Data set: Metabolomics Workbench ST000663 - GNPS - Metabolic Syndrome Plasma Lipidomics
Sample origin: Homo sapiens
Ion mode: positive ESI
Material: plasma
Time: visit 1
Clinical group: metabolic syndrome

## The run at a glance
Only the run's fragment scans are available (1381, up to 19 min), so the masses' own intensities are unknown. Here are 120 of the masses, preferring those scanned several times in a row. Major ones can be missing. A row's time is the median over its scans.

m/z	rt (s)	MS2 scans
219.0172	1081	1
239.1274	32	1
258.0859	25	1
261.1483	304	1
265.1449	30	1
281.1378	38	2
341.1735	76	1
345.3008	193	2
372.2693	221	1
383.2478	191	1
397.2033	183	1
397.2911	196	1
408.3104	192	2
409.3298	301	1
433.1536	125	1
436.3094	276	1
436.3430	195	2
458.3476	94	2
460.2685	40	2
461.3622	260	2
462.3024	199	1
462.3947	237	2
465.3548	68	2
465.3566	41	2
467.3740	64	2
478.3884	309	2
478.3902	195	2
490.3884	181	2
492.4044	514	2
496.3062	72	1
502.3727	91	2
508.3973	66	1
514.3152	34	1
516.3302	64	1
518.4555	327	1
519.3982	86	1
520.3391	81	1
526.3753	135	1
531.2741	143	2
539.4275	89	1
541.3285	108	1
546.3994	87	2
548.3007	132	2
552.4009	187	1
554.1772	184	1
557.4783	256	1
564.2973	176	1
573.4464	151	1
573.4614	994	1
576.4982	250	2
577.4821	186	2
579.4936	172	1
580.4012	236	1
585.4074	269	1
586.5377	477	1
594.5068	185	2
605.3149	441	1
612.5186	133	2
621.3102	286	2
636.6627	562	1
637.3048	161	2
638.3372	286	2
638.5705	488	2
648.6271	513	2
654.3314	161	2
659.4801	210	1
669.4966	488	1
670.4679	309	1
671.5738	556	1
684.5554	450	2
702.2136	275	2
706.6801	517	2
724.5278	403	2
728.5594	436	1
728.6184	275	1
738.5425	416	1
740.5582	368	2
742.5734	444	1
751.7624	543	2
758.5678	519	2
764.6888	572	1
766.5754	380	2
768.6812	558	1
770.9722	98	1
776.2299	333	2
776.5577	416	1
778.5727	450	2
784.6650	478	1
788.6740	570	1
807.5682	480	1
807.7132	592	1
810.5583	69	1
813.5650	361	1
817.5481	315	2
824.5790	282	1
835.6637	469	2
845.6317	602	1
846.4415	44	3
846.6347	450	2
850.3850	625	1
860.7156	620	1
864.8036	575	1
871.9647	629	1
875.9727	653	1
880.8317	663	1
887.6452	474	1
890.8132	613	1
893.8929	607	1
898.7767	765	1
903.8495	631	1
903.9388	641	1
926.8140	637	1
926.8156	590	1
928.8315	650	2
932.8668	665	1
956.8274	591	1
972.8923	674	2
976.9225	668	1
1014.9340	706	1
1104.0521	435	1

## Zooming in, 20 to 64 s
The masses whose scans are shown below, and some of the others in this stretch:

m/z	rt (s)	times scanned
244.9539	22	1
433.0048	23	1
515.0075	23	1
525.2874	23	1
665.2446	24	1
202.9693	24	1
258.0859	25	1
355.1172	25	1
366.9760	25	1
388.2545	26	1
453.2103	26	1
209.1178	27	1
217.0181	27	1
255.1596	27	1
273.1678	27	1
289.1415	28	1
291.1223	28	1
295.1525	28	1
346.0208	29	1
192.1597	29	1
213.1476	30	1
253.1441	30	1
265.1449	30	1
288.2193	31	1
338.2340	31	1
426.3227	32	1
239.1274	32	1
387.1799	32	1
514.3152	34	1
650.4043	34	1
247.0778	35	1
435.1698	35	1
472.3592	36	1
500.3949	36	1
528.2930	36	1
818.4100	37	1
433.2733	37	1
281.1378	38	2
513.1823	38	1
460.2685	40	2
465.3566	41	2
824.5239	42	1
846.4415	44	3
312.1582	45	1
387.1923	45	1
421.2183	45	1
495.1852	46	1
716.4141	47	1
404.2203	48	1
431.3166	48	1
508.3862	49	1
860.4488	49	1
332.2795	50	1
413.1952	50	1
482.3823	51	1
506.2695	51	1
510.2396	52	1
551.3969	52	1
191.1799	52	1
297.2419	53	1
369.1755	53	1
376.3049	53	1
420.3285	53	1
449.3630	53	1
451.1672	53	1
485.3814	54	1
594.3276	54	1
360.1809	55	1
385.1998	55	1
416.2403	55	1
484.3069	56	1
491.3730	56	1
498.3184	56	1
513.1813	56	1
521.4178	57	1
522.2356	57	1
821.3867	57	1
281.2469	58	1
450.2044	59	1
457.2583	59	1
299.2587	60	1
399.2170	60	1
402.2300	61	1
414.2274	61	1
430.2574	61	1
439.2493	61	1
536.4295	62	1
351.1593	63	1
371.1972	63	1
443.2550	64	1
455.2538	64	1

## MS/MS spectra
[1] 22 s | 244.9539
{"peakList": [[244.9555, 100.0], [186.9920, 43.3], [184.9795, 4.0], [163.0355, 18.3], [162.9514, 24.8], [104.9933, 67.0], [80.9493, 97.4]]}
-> Probably not a sample metabolite as such: salt cluster ion, C4H6O4ClNa4+. Estimated probability 0.95.

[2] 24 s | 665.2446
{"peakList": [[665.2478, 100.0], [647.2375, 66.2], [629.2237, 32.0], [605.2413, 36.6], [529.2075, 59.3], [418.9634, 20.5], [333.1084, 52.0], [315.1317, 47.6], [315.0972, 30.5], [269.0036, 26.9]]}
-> Ranked ion formulas (unconfirmed): C36H38N2NaO9+ 0.28; C33H37N4O11+ 0.21; C38H37N2O9+ 0.19. Mass differences fit H2O to 647.2375, 2 H2O to 629.2237.

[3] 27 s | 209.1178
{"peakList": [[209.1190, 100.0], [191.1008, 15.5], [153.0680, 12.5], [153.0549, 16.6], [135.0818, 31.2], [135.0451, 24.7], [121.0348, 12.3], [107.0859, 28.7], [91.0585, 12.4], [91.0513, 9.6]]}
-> Tentative composition C12H17O3+.

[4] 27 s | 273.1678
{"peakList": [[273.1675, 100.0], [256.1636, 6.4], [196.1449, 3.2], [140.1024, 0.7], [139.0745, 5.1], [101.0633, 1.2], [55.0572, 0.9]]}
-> Tentative composition C17H22NO2+. What was isolated is the M+1 isotope of that ion.

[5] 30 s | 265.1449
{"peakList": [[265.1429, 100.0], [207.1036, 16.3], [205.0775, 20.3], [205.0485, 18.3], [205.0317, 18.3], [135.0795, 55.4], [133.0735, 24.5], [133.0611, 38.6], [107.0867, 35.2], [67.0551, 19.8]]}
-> Fragments with one fitting formula: 107.0867 C8H11+, 67.0551 C5H7+.

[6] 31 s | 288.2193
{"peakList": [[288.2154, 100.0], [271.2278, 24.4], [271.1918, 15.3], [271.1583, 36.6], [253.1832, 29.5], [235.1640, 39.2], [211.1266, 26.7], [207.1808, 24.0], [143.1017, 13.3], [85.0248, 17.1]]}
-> Mass differences fit H2O + NH3 to 253.1832.

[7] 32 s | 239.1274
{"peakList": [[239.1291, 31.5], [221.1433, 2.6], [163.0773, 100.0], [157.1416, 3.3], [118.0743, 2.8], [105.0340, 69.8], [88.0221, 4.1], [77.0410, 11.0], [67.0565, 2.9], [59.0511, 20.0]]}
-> Composition C13H19O4+; not identified further. This scan alone may not settle the call. Some main peaks are unassigned, so the spectrum may be mixed.

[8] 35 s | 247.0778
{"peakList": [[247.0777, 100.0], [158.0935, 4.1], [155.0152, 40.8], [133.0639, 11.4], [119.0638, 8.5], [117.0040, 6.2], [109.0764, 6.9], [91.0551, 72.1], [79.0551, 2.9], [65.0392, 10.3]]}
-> [M+H]+ of C14H14O2S, probably 1-methyl-4-(4-methylphenyl)sulfonylbenzene, Cc1ccc(S(=O)(=O)c2ccc(C)cc2)cc1. Estimated probability 0.76. Class: Benzene and substituted derivatives.
Annotated peaks: 247.0777 = C14H15O2S+ (precursor) | 155.0152 = C7H7O2S+ (piece *S(=O)(=O)c1ccc(C)cc1) | 133.0639 = C9H9O+ | 91.0551 = C7H7+ (piece *c1ccc(C)cc1) | 79.0551 = C6H7+ | 65.0392 = C5H5+
Ranked candidates for C14H14O2S [M+H]+: 1-methyl-4-(4-methylphenyl)sulfonylbenzene, Cc1ccc(S(=O)(=O)c2ccc(C)cc2)cc1 (0.76) | none of these (0.24)

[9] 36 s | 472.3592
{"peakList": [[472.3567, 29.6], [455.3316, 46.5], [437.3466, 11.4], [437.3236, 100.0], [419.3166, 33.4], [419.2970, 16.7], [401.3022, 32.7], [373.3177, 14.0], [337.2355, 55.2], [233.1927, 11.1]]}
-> Tentative composition C26H50NO6+. This scan alone may not settle the call. Estimated probability 0.69.
Annotated peaks: 437.3236 = C26H45O5+ (loss of H2O + NH3) | 419.3166 = C26H43O4+ (loss of 2 H2O + NH3) | 401.3022 = C26H41O3+

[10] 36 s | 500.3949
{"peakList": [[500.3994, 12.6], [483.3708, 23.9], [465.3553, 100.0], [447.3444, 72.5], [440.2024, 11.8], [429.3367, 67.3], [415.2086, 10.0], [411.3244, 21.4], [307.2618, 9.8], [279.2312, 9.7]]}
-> Tentative composition C28H54NO6+. Estimated probability 0.65.
Annotated peaks: 500.3994 = C28H54NO6+ (precursor) | 483.3708 = C28H51O6+ (loss of NH3) | 465.3553 = C28H49O5+ (loss of H2O + NH3) | 447.3444 = C28H47O4+ (loss of 2 H2O + NH3) | 429.3367 = C28H45O3+ | 411.3244 = C28H43O2+ | 307.2618 = C20H35O2+ | 279.2312 = C18H31O2+

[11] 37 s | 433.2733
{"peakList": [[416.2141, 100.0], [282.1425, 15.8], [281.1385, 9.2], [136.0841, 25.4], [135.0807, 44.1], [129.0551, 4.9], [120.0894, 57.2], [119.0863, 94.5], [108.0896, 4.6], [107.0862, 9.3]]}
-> Fragments with one fitting formula: 119.0863 C9H11+, 107.0862 C8H11+.

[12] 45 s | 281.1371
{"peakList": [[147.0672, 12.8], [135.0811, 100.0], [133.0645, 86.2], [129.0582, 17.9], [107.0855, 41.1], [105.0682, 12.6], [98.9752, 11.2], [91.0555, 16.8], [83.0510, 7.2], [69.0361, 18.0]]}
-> Mass differences fit C6H10O4 to 135.0811. Fragments with one fitting formula: 135.0811 C9H11O+, 107.0855 C8H11+.

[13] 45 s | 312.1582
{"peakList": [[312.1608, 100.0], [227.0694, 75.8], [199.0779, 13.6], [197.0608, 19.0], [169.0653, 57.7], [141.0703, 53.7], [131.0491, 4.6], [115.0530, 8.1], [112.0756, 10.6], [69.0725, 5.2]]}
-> [M+H]+ of C19H21NO3, probably Piperettine, O=C(C=CC=CC=Cc1ccc2c(c1)OCO2)N1CCCCC1. Estimated probability 0.71. Class: Benzodioxoles.
Annotated peaks: 312.1608 = C19H22NO3+ (precursor) | 227.0694 = C14H11O3+ (piece *C(=O)C=CC=CC=Cc1ccc2c(c1)OCO2) | 197.0608 = C13H9O2+ | 169.0653 = C12H9O+ | 141.0703 = C11H9+ | 131.0491 = C9H7O+ | 112.0756 = C6H10NO+ (piece *C(=O)N1CCCCC1)
Ranked candidates for C19H21NO3 [M+H]+: Piperettine, O=C(C=CC=CC=Cc1ccc2c(c1)OCO2)N1CCCCC1 (0.71) | none of these (0.29)

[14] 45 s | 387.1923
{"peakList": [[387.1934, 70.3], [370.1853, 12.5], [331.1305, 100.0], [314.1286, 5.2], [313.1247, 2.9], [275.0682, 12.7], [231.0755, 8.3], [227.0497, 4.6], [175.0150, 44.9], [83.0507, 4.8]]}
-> Tentative composition C21H27N2O5+. This scan alone may not settle the call. Estimated probability 0.73.
Annotated peaks: 387.1934 = C21H27N2O5+ (precursor) | 331.1305 = C17H19N2O5+ (loss of C4H8) | 275.0682 = C13H11N2O5+ | 231.0755 = C12H11N2O3+

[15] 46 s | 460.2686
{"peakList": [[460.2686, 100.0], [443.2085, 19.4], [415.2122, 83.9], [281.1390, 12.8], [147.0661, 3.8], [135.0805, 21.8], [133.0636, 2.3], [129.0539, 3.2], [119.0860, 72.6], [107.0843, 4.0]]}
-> Tentative composition C26H38NO6+. Estimated probability 0.59.
Annotated peaks: 460.2686 = C26H38NO6+ (precursor) | 415.2122 = C24H31O6+ (loss of C2H7N) | 281.1390 = C15H21O5+ | 147.0661 = C6H11O4+ | 135.0805 = C9H11O+ | 119.0860 = C9H11+

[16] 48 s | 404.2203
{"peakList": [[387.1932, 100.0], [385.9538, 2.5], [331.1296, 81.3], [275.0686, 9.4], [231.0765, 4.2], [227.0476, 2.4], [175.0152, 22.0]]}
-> Reads as metal adduct ion. Estimated probability 0.57.

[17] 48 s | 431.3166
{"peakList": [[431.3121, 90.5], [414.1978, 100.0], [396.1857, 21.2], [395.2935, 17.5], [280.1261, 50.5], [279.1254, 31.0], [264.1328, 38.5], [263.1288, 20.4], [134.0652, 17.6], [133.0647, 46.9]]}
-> Tentative composition C27H43O4+. This scan alone may not settle the call. Some main peaks are unassigned, so the spectrum may be mixed.

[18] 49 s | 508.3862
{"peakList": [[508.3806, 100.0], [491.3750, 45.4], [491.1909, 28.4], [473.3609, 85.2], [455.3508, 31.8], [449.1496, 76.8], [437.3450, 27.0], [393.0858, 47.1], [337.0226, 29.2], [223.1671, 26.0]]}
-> No annotation.

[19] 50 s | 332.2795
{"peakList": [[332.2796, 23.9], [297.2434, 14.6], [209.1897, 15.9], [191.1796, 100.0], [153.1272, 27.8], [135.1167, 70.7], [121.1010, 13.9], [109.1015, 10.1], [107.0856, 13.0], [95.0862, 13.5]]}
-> Ion C18H38NO4+, likely [M+NH4]+ of C18H34O4; structure open. Estimated probability 0.75.
Annotated peaks: 332.2796 = C18H38NO4+ (precursor) | 297.2434 = C18H33O3+ (loss of H2O + NH3) | 153.1272 = C10H17O+ | 135.1167 = C10H15+ | 121.1010 = C9H13+ | 109.1015 = C8H13+ | 107.0856 = C8H11+ | 95.0862 = C7H11+
Ranked candidates for C18H34O4 [M+NH4]+: CC(C)CC(C)(C#CC(C)(CC(C)C)OCCO)OCCO (0.49) | 2-(2-hydroxyethoxy)ethyl (Z)-tetradec-9-enoate, CCCCC=CCCCCCCCC(=O)OCCOCCO (0.04) | none of these (0.47)

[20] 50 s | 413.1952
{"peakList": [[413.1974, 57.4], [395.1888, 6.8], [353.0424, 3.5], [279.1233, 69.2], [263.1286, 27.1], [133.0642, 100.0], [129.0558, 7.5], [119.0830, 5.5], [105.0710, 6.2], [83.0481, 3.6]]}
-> Ion C24H29O6+, likely [M+H]+ of C24H28O6; structure open. Estimated probability 0.89.
Annotated peaks: 413.1974 = C24H29O6+ (precursor) | 279.1233 = C15H19O5+ | 263.1286 = C15H19O4+ | 133.0642 = C9H9O+ | 129.0558 = C6H9O3+ | 105.0710 = C8H9+

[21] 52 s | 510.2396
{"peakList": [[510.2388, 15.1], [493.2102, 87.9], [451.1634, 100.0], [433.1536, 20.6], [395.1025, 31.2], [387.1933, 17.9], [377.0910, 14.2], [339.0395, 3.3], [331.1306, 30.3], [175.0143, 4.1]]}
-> Ion C22H42NO8P2+, likely [M+NH4]+ of C22H38O8P2; structure open. This scan alone may not settle the call. Estimated probability 0.77.
Annotated peaks: 510.2388 = C22H42NO8P2+ (precursor) | 493.2102 = C22H39O8P2+ (loss of NH3) | 451.1634 = C19H33O8P2+ (loss of C3H9N) | 433.1536 = C19H31O7P2+ | 395.1025 = C15H25O8P2+ | 175.0143 = C6H8O4P+

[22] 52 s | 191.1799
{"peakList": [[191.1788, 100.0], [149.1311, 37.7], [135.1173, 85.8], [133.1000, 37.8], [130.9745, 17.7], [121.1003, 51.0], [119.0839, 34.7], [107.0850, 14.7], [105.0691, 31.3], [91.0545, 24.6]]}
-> Composition C14H23+; not identified further. This scan alone may not settle the call. Estimated probability 0.98.
Annotated peaks: 191.1788 = C14H23+ (precursor) | 135.1173 = C10H15+ (loss of C4H8) | 121.1003 = C9H13+ (loss of C5H10) | 107.0850 = C8H11+ (loss of C6H12) | 105.0691 = C8H9+ (loss of C6H14) | 91.0545 = C7H7+

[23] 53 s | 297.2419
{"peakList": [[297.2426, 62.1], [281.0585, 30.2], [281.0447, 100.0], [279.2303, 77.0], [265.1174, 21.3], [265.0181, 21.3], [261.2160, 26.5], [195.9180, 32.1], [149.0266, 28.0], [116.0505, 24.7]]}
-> Ion C18H33O3+, likely [M+H]+ of C18H32O3; structure open. Some main peaks are unassigned, so the spectrum may be mixed.

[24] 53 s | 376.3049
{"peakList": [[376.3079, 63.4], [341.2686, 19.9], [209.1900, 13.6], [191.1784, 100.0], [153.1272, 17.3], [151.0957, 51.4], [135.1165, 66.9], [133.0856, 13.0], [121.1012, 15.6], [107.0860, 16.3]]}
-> Tentative composition C20H42NO5+. Estimated probability 0.75.
Annotated peaks: 376.3079 = C20H42NO5+ (precursor) | 341.2686 = C20H37O4+ (loss of H2O + NH3) | 191.1784 = C14H23+ | 153.1272 = C10H17O+ | 151.0957 = C6H15O4+ | 135.1165 = C10H15+ | 121.1012 = C9H13+ | 107.0860 = C8H11+

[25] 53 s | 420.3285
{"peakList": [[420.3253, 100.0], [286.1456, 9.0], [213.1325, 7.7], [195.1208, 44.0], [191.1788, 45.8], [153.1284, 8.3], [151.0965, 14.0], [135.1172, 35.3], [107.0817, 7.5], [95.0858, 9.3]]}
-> Ranked ion formulas (unconfirmed): C26H46NOS+ 0.22. Fragments with one fitting formula: 153.1284 C10H17O+, 135.1172 C10H15+, 95.0858 C7H11+.

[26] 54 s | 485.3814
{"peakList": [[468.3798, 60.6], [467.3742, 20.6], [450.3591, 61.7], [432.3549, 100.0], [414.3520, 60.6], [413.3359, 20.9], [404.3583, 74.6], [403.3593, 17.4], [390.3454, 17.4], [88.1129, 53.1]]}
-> Mass differences fit H2O to 467.3742. Fragments with one fitting formula: 88.1129 C5H14N+.

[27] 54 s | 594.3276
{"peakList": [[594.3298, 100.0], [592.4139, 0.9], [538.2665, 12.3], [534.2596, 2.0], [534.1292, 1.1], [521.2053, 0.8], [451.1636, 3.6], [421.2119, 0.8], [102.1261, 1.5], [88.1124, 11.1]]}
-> Mass differences fit C4H8 to 538.2665. Fragments with one fitting formula: 88.1124 C5H14N+.

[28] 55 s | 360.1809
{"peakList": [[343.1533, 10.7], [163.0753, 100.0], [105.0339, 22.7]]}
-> Tentatively Di(propylene glycol) dibenzoate, CC(COCC(C)OC(=O)c1ccccc1)OC(=O)c1ccccc1 or a related isomer (C20H22O5, [M+NH4]+). Estimated probability 0.58.
Annotated peaks: 343.1533 = C20H23O5+ (loss of NH3) | 163.0753 = C10H11O2+ | 105.0339 = C7H5O+
Ranked candidates for C20H22O5 [M+NH4]+: Di(propylene glycol) dibenzoate, CC(COCC(C)OC(=O)c1ccccc1)OC(=O)c1ccccc1 (0.40) | 3-(3-benzoyloxypropoxy)propyl benzoate, O=C(OCCCOCCCOC(=O)c1ccccc1)c1ccccc1 (0.08) | 2-(2-benzoyloxypropoxy)propyl benzoate, CC(COC(=O)c1ccccc1)OCC(C)OC(=O)c1ccccc1 (0.04) | 2-(1-benzoyloxypropan-2-yloxy)propyl benzoate, CC(COC(=O)c1ccccc1)OC(C)COC(=O)c1ccccc1 (0.03) | none of these (0.45)

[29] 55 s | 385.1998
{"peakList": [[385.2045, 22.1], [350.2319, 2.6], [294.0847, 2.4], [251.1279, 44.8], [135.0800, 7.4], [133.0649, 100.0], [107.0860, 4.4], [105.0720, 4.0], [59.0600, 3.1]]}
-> Ion C23H29O5+, likely [M+H]+ of C23H28O5; structure open. Estimated probability 0.85.
Annotated peaks: 385.2045 = C23H29O5+ (precursor) | 251.1279 = C14H19O4+ | 135.0800 = C9H11O+ | 133.0649 = C9H9O+ | 107.0860 = C8H11+

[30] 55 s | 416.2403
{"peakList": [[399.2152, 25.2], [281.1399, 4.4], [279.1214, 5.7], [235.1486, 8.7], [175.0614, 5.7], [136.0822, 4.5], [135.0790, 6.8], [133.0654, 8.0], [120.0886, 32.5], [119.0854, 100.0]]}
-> Mass differences fit NH3 to 399.2152. Fragments with one fitting formula: 119.0854 C9H11+.

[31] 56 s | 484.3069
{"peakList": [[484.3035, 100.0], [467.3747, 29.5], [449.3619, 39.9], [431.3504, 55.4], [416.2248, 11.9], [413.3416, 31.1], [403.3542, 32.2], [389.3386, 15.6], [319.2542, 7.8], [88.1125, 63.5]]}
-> Fragments with one fitting formula: 88.1125 C5H14N+.

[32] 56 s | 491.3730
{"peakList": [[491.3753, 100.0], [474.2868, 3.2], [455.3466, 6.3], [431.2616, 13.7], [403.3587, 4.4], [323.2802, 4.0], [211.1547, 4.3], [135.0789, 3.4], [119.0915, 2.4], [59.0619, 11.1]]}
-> Tentative composition C30H51O5+. This scan alone may not settle the call.

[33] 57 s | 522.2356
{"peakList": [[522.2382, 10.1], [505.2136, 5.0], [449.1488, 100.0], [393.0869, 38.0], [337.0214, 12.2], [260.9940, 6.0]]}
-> Ranked ion formulas (unconfirmed): C23H40NO10S+ 0.39.

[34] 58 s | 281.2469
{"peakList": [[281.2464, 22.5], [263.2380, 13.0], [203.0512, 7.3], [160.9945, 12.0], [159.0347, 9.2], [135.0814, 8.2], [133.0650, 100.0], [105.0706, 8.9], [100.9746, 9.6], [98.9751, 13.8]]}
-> Tentative composition C18H33O2+. This scan alone may not settle the call.

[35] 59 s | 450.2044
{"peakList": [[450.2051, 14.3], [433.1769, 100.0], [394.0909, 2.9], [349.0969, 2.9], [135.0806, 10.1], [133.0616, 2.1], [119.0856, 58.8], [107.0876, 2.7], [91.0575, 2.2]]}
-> Ranked ion formulas (unconfirmed): C22H32N3O5S+ 0.60; C25H28N3O5+ 0.13. If C22H32N3O5S+: fragments: 433.1769 C22H29N2O5S+, 135.0806 C9H11O+, 119.0856 C9H11+. Mass differences fit NH3 to 433.1769.

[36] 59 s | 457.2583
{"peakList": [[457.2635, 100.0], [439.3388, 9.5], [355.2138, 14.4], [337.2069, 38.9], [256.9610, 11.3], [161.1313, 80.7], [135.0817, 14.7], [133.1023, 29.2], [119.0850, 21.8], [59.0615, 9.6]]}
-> Fragments with one fitting formula: 135.0817 C9H11O+, 133.1023 C10H13+, 59.0615 C2H7N2+.

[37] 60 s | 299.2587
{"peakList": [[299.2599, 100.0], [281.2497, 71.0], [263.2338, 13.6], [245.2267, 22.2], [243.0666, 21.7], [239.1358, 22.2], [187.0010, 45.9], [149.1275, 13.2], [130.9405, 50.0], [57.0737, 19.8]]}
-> Composition C18H35O3+; not identified further. This scan alone may not settle the call.

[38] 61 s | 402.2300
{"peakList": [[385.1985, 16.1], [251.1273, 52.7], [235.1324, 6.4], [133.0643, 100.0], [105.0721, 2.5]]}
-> Ranked ion formulas (unconfirmed): C20H36NO5S+ 0.45.

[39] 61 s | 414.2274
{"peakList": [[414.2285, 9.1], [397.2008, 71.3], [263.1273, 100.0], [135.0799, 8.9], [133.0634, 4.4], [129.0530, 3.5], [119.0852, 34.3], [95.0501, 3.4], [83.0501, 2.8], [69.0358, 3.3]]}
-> Ion C24H32NO5+, likely [M+NH4]+ of C24H28O5; structure open. Estimated probability 0.85.
Annotated peaks: 414.2285 = C24H32NO5+ (precursor) | 397.2008 = C24H29O5+ (loss of NH3) | 263.1273 = C15H19O4+ | 135.0799 = C9H11O+ | 119.0852 = C9H11+

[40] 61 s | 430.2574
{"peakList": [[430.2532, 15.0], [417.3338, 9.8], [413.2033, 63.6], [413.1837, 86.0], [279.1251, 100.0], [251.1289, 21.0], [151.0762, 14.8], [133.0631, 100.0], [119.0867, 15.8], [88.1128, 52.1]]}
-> Fragments with one fitting formula: 119.0867 C9H11+, 88.1128 C5H14N+.

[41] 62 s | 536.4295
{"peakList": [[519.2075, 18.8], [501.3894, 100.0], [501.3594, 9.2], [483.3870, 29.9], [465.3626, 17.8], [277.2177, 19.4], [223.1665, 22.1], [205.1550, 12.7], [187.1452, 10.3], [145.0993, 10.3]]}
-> Tentative composition C32H58NO5+. This scan alone may not settle the call.

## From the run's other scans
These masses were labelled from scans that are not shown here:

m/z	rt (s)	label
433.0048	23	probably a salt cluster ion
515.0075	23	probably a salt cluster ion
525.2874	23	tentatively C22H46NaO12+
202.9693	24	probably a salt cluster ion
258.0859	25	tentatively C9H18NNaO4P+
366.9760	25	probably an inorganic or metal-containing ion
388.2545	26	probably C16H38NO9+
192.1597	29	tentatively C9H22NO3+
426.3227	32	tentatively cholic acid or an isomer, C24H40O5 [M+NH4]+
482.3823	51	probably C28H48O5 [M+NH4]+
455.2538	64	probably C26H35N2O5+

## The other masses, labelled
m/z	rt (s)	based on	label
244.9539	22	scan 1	probably a salt cluster ion
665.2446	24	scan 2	not assigned
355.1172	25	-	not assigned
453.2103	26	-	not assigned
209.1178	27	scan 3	tentatively C12H17O3+
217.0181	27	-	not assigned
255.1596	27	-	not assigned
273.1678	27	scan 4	perhaps an isotope peak of C17H22NO2+
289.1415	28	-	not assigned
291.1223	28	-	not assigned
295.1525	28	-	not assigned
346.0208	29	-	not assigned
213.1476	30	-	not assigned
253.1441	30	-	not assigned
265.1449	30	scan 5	not assigned
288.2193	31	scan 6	not assigned
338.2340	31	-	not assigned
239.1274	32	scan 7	probably C13H19O4+ (the spectrum may be mixed)
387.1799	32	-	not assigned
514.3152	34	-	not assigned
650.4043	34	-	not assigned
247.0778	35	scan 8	likely 1-methyl-4-(4-methylphenyl)sulfonylbenzene, C14H14O2S [M+H]+, usually a lab contaminant
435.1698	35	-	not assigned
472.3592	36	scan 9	tentatively C26H50NO6+
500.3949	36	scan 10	tentatively C28H54NO6+
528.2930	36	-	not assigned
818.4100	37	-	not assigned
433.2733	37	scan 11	not assigned
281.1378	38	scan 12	not assigned
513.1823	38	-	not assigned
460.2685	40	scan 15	tentatively C26H38NO6+
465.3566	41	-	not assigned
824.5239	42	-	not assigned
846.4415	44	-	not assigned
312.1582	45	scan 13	likely Piperettine, C19H21NO3 [M+H]+
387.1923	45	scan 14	tentatively C21H27N2O5+
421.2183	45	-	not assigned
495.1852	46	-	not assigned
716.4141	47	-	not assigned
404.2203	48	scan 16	probably a metal adduct ion
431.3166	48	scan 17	tentatively C27H43O4+ (the spectrum may be mixed)
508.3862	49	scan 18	not assigned
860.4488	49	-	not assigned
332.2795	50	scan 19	probably C18H34O4 [M+NH4]+
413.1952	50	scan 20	probably C24H28O6 [M+H]+
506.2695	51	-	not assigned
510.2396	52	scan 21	probably C22H38O8P2 [M+NH4]+
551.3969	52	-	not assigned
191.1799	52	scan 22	probably C14H23+
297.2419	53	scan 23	probably C18H32O3 [M+H]+ (the spectrum may be mixed)
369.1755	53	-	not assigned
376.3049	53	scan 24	tentatively C20H42NO5+
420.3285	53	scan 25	not assigned
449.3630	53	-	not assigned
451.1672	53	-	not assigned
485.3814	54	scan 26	not assigned
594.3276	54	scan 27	not assigned
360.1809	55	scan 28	tentatively Di(propylene glycol) dibenzoate or an isomer, C20H22O5 [M+NH4]+, usually a lab contaminant
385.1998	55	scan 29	probably C23H28O5 [M+H]+
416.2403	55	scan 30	not assigned
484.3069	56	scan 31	not assigned
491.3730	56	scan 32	tentatively C30H51O5+
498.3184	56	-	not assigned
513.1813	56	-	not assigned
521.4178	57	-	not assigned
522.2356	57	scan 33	not assigned
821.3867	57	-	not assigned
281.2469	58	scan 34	tentatively C18H33O2+
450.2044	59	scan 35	not assigned
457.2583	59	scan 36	not assigned
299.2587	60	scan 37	probably C18H35O3+
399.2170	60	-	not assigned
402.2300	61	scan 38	not assigned
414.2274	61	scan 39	probably C24H28O5 [M+NH4]+
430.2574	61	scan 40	not assigned
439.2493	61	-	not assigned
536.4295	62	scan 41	tentatively C32H58NO5+
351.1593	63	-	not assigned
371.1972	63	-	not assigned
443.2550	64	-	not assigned